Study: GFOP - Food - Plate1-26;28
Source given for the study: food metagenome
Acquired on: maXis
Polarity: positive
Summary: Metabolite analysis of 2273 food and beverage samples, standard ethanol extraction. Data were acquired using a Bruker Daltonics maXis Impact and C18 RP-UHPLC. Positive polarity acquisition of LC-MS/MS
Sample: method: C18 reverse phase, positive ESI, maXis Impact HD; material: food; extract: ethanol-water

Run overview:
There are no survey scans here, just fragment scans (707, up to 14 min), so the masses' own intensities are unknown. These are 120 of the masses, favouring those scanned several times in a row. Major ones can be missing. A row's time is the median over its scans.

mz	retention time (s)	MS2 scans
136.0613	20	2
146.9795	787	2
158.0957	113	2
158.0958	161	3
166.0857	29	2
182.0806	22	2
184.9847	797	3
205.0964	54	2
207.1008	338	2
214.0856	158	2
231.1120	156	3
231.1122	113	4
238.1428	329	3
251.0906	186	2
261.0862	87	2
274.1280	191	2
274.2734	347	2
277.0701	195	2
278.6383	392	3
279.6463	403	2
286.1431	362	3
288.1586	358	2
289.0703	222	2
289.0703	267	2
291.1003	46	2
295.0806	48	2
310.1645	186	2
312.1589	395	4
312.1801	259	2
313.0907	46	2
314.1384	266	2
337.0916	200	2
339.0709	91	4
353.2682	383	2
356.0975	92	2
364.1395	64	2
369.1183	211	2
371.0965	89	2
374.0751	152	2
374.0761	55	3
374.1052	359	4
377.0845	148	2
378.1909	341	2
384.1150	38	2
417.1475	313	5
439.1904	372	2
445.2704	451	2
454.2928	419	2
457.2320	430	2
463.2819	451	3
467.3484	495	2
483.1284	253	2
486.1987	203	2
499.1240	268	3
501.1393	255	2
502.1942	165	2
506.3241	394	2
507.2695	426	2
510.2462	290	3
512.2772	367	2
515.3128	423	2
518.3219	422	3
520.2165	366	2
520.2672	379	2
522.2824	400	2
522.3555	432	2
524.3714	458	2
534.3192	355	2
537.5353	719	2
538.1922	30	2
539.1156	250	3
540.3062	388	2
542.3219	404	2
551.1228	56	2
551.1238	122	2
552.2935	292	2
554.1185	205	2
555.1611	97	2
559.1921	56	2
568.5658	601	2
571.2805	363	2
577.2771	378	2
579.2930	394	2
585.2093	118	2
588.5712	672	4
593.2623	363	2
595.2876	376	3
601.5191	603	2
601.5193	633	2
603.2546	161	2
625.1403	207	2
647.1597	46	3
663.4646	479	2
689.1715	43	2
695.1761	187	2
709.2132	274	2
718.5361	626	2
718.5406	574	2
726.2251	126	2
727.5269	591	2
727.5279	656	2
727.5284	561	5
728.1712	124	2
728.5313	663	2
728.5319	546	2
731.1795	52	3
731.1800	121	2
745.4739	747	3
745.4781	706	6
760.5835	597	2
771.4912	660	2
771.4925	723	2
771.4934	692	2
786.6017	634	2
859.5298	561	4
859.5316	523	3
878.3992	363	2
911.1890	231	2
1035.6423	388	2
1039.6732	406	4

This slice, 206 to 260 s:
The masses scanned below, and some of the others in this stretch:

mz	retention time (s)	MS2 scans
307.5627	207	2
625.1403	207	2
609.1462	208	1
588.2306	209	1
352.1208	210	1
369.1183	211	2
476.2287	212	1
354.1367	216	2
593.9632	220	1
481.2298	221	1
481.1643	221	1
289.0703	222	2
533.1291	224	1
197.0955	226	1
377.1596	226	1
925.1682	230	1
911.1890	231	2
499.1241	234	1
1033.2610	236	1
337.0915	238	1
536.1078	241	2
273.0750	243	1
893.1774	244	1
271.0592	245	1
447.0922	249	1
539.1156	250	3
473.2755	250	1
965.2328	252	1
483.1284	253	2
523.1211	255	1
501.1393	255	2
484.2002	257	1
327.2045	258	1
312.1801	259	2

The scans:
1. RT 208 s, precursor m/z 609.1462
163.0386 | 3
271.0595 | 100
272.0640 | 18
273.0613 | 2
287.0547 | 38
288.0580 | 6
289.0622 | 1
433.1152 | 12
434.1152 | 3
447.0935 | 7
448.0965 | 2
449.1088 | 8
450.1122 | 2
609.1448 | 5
Ion C27H29O16+, likely [M+H]+ of C27H28O16; structure open. Likely class: Flavonoids.
Annotated peaks:
- 271.0595 = C15H11O5+
- 287.0547 = C15H11O6+
- 609.1448 = precursor

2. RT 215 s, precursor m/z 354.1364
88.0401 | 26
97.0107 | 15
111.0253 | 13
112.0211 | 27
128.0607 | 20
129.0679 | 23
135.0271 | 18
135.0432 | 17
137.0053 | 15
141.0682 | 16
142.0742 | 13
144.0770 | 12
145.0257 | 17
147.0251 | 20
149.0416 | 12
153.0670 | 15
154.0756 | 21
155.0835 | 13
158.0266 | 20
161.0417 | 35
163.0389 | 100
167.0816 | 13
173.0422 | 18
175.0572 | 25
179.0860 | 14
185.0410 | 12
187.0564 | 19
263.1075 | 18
No confident match or formula.

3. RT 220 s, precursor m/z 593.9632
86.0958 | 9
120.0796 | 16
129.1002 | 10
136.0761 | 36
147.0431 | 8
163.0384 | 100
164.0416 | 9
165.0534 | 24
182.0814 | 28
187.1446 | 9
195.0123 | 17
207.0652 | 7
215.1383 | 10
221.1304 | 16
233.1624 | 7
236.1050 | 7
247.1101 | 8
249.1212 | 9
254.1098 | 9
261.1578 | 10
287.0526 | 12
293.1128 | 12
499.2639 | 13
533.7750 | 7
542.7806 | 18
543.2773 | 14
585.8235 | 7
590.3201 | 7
Small ions: 136.0761 C8H10NO+, 120.0796 C8H10N+, 86.0958 C5H12N+. Commonly read as 136.0761 (tyrosine immonium), 120.0796 (phenylalanine immonium), though other structures fit.

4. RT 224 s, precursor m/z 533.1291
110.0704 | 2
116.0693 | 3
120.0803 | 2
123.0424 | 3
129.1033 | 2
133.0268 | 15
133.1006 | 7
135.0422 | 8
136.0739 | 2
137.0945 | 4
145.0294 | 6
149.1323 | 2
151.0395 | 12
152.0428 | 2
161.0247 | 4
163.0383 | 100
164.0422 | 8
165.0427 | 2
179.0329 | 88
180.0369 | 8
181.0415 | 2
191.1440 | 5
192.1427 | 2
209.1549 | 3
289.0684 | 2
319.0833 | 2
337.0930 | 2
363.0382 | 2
The ion is C25H25O13+.
Annotated peaks:
- 133.0268 = C8H5O2+
- 133.1006 = C10H13+
- 163.0383 = C9H7O3+
- 179.0329 = C9H7O4+

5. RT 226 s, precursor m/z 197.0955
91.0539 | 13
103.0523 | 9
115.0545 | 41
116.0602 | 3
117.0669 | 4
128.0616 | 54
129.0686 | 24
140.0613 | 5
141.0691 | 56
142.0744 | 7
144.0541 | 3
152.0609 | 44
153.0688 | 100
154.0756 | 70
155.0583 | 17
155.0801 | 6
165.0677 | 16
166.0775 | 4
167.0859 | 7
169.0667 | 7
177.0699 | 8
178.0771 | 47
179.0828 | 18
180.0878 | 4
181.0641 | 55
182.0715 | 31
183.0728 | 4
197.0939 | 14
The ion is C14H13O+.
Annotated peaks:
- 91.0539 = C7H7+
- 115.0545 = C9H7+
- 128.0616 = C10H8+•
- 129.0686 = C10H9+
- 141.0691 = C11H9+
- 152.0609 = C12H8+•
- 153.0688 = C12H9+
- 167.0859 = C13H11+
- 178.0771 = C14H10+•
- 181.0641 = C13H9O+
- 182.0715 = C13H10O+•
- 197.0939 = precursor

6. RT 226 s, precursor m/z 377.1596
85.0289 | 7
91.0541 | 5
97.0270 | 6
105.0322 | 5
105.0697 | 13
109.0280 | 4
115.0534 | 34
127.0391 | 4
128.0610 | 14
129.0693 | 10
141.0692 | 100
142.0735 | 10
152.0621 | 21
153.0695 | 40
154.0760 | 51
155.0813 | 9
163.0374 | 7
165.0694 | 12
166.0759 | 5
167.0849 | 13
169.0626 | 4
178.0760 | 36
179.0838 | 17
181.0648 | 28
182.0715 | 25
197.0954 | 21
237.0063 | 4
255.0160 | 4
The ion is C20H25O7+.
Annotated peaks:
- 85.0289 = C4H5O2+
- 91.0541 = C7H7+
- 97.0270 = C5H5O2+
- 105.0322 = C7H5O+
- 105.0697 = C8H9+
- 115.0534 = C9H7+
- 128.0610 = C10H8+•
- 129.0693 = C10H9+
- 141.0692 = C11H9+
- 152.0621 = C12H8+•
- 153.0695 = C12H9+
- 154.0760 = C12H10+•
- 163.0374 = C9H7O3+
- 165.0694 = C13H9+
- 167.0849 = C13H11+
- 178.0760 = C14H10+•
- 179.0838 = C14H11+
- 181.0648 = C13H9O+
- 182.0715 = C13H10O+•
- 197.0954 = C14H13O+

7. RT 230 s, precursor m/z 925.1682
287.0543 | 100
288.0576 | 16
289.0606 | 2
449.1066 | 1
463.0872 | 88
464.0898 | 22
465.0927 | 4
The ion is C42H37O24+.
Annotated peaks:
- 287.0543 = C15H11O6+
- 463.0872 = C21H19O12+

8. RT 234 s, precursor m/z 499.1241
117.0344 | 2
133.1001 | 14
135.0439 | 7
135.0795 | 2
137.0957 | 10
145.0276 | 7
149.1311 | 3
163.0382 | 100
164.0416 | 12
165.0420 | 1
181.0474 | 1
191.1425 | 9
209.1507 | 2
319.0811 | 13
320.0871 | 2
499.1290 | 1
The ion is C25H23O11+.
Annotated peaks:
- 133.1001 = C10H13+
- 135.0439 = C8H7O2+
- 137.0957 = C9H13O+
- 145.0276 = C9H5O2+
- 163.0382 = C9H7O3+
- 319.0811 = C16H15O7+

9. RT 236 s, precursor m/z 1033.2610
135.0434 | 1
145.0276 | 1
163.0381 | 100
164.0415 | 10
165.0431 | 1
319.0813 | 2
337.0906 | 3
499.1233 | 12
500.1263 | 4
The ion is C50H49O24+.
Annotated peaks:
- 163.0381 = C9H7O3+
- 499.1233 = C25H23O11+

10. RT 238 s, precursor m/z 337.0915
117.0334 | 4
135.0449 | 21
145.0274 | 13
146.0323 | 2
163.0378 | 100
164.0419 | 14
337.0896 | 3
Ion C16H17O8+, likely [M+H]+ of C16H16O8; structure open.
Annotated peaks:
- 117.0334 = C8H5O+
- 145.0274 = C9H5O2+
- 163.0378 = C9H7O3+
- 337.0896 = precursor
Ranked candidates for C16H16O8 [M+H]+:
- Dactylifric acid, O=C(C=Cc1ccc(O)c(O)c1)OC1C=C(C(=O)O)CC(O)C1O, p=0.14
- 3-Caffeoylquinic acid lactone, O=C(C=Cc1ccc(O)c(O)c1)OC1CC2(O)CC(OC2=O)C1O, p=0.09
- 4-o-caffeoylshikimic acid, O=C(C=Cc1ccc(O)c(O)c1)OC1C(O)C=C(C(=O)O)CC1O, p=0.07
- O=C(C=Cc1ccc(O)c(O)c1)OC12CC(O)C(O)C(C1)OC2=O, p=0.05
- none of these, p=0.65

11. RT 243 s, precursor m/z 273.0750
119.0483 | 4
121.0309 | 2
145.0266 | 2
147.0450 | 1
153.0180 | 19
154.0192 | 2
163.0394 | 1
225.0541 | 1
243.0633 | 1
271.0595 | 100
Ion C15H13O5+, likely [M+H]+ of C15H12O5; structure open.

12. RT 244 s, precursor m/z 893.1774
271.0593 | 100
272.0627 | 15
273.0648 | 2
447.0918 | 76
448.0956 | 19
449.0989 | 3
The ion is C42H37O22+.
Annotated peaks:
- 271.0593 = C15H11O5+
- 447.0918 = C21H19O11+

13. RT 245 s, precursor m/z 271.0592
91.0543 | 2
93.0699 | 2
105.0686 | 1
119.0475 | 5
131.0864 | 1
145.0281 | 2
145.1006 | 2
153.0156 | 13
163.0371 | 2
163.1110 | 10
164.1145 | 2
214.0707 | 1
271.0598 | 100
The ion is C15H11O5+.

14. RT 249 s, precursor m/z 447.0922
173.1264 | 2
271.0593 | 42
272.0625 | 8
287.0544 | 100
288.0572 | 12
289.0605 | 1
[M+H]+ of C21H18O11; probably apigenin-7-O-glucuronide, O=C(O)C1OC(Oc2cc(O)c3c(=O)cc(-c4ccc(O)cc4)oc3c2)C(O)C(O)C1O or a near isomer. Likely class: Flavonoids.
Annotated peaks:
- 271.0593 = C15H11O5+
- 287.0544 = C15H11O6+
Ranked candidates for C21H18O11 [M+H]+:
- apigenin-7-O-glucuronide, O=C(O)C1OC(Oc2cc(O)c3c(=O)cc(-c4ccc(O)cc4)oc3c2)C(O)C(O)C1O, p=0.17
- baicalin, O=C(O)C1OC(Oc2cc3oc(-c4ccccc4)cc(=O)c3c(O)c2O)C(O)C(O)C1O, p=0.08
- none of these, p=0.75

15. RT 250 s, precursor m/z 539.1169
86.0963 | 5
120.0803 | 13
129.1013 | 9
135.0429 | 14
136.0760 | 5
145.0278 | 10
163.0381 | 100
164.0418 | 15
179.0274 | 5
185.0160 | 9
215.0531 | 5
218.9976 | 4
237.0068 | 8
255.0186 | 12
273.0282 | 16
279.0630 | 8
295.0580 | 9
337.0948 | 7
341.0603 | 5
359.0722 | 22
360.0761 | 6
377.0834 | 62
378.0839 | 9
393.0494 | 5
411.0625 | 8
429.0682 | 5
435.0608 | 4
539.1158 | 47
Small ions: 136.0760 C8H10NO+, 120.0803 C8H10N+, 86.0963 C5H12N+. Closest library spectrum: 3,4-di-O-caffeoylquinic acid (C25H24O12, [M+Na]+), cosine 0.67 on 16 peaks; too weak to name it. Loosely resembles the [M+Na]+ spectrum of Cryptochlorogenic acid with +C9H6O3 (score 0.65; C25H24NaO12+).

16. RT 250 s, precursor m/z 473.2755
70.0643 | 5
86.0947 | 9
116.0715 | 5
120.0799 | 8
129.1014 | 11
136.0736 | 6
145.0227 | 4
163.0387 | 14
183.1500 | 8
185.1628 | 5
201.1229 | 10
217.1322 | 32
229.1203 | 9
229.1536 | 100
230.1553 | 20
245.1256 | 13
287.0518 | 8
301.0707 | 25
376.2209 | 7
Ion C25H37N4O5+, likely [M+H]+ of C25H36N4O5; structure open.
Annotated peaks:
- 70.0643 = C4H8N+
- 120.0799 = C8H10N+
- 129.1014 = C6H13N2O+
- 145.0227 = C4H5N2O4+
- 163.0387 = C9H7O3+
- 185.1628 = C10H21N2O+
- 201.1229 = C9H17N2O3+
- 217.1322 = C13H17N2O+
- 229.1203 = C15H17O2+
- 229.1536 = C11H21N2O3+
- 376.2209 = C20H30N3O4+
Ranked candidates for C25H36N4O5 [M+H]+:
- CCC(C)C(NC(=O)C1CCCN1C(=O)C(Cc1ccccc1)NC(=O)C1CCCN1)C(=O)O (in silico), p=0.19
- CC(C)CC(NC(=O)C1CCCN1C(=O)C(Cc1ccccc1)NC(=O)C1CCCN1)C(=O)O (in silico), p=0.03
- none of these, p=0.78

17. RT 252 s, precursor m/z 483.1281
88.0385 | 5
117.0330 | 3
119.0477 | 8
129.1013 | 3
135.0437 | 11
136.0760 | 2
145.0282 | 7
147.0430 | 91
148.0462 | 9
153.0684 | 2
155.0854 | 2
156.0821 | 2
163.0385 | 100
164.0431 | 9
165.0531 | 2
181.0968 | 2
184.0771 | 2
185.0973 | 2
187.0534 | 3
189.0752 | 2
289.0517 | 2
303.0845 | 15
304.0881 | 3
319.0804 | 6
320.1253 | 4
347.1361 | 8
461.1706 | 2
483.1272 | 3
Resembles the [M+H-H2O]+ spectrum of 4-Caffeoyl-5-feruloylquinic acid (COc1cc(C=CC(=O)OC2CC(O)(C(=O)O)CC(O)C2OC(=O)C=Cc2ccc(O)c(O)c2)ccc1O, m/z 513.1391); the precursor differs by -CH2O. Ion formula C25H23O10+. The scaffold is a hypothesis.
Annotated peaks:
- 117.0330 = C8H5O+
- 135.0437 = C8H7O2+
- 145.0282 = C9H5O2+
- 147.0430 = C9H7O2+
- 163.0385 = C9H7O3+
- 303.0845 = C16H15O6+
- 319.0804 = C16H15O7+
- 483.1272 = precursor

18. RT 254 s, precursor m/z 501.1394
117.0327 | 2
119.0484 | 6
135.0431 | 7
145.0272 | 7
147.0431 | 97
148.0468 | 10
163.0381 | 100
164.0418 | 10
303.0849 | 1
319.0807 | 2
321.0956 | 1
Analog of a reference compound (COc1ccc(C=CC(=O)OC2C(O)CC(O)(C(=O)O)CC2OC(=O)C=Cc2ccc(O)c(O)c2)cc1O); mass difference -30.0106, -CH2O. So [M+H]+ of C25H24O11. Treat the relationship as a lead only.
Annotated peaks:
- 117.0327 = C8H5O+
- 119.0484 = C8H7O+
- 135.0431 = C8H7O2+
- 145.0272 = C9H5O2+
- 147.0431 = C9H7O2+
- 163.0381 = C9H7O3+
- 303.0849 = C16H15O6+
- 319.0807 = C16H15O7+
- 321.0956 = C16H17O7+

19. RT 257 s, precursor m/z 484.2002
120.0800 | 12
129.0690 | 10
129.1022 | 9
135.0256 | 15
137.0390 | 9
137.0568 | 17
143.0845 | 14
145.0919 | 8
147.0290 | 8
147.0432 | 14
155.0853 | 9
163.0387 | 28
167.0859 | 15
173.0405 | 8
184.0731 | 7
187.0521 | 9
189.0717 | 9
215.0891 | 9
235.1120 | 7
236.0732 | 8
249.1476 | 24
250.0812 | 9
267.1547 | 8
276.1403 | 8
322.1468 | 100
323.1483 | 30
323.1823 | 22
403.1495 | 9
Mass differences fit C6H10O5 to 322.1468. Small ions: 167.0859 C13H11+, 155.0853 C12H11+, 143.0845 C11H11+, 129.1022 C6H13N2O+, 129.0690 C10H9+, 120.0800 C8H10N+.

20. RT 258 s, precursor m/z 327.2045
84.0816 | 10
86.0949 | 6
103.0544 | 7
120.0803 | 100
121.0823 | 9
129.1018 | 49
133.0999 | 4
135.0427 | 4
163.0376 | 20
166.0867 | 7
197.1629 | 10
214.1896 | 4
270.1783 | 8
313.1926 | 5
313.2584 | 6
Small ions: 120.0803 C8H10N+, 103.0544 C8H7+, 86.0949 C5H12N+. Commonly read as 120.0803 (phenylalanine immonium), though other structures fit.

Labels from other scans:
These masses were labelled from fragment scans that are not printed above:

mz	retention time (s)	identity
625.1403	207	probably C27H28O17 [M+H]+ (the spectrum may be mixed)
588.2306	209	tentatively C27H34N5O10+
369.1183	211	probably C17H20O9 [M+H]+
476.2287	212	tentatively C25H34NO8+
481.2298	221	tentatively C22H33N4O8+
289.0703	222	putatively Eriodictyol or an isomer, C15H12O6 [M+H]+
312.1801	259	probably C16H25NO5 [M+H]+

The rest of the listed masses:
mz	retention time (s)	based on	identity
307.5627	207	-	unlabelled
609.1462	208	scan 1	probably C27H28O16 [M+H]+
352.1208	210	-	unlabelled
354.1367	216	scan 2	unlabelled
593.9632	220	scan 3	unlabelled
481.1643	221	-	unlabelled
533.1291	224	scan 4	C25H25O13+
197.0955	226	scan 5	C14H13O+
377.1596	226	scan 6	C20H25O7+
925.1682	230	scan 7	C42H37O24+
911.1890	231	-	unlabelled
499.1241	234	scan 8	C25H23O11+
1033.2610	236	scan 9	C50H49O24+
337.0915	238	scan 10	probably C16H16O8 [M+H]+
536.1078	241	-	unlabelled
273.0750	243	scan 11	probably C15H12O5 [M+H]+
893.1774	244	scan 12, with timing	probably [2M+H]+ of the molecule that gives 447.0922 (likely apigenin-7-O-glucuronide or an isomer)
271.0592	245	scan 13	probably C15H11O5+
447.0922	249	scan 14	likely apigenin-7-O-glucuronide or an isomer, C21H18O11 [M+H]+
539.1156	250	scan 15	unlabelled
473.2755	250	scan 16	probably C25H36N4O5 [M+H]+
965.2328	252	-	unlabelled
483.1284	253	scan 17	C25H23O10+
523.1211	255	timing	probably [M+Na]+ of the molecule that gives 501.1393 (C25H24O11)
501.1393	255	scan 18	probably C25H24O11 [M+H]+
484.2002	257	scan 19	unlabelled
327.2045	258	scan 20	unlabelled

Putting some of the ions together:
- At 249 s, 2 masses probably come from one molecule, likely apigenin-7-O-glucuronide or an isomer (C21H18O11): 447.0922 [M+H]+ and 893.1774 [2M+H]+.
- At 255 s, 2 masses probably come from one molecule, C25H24O11: 501.1393 [M+H]+ and 523.1211 [M+Na]+.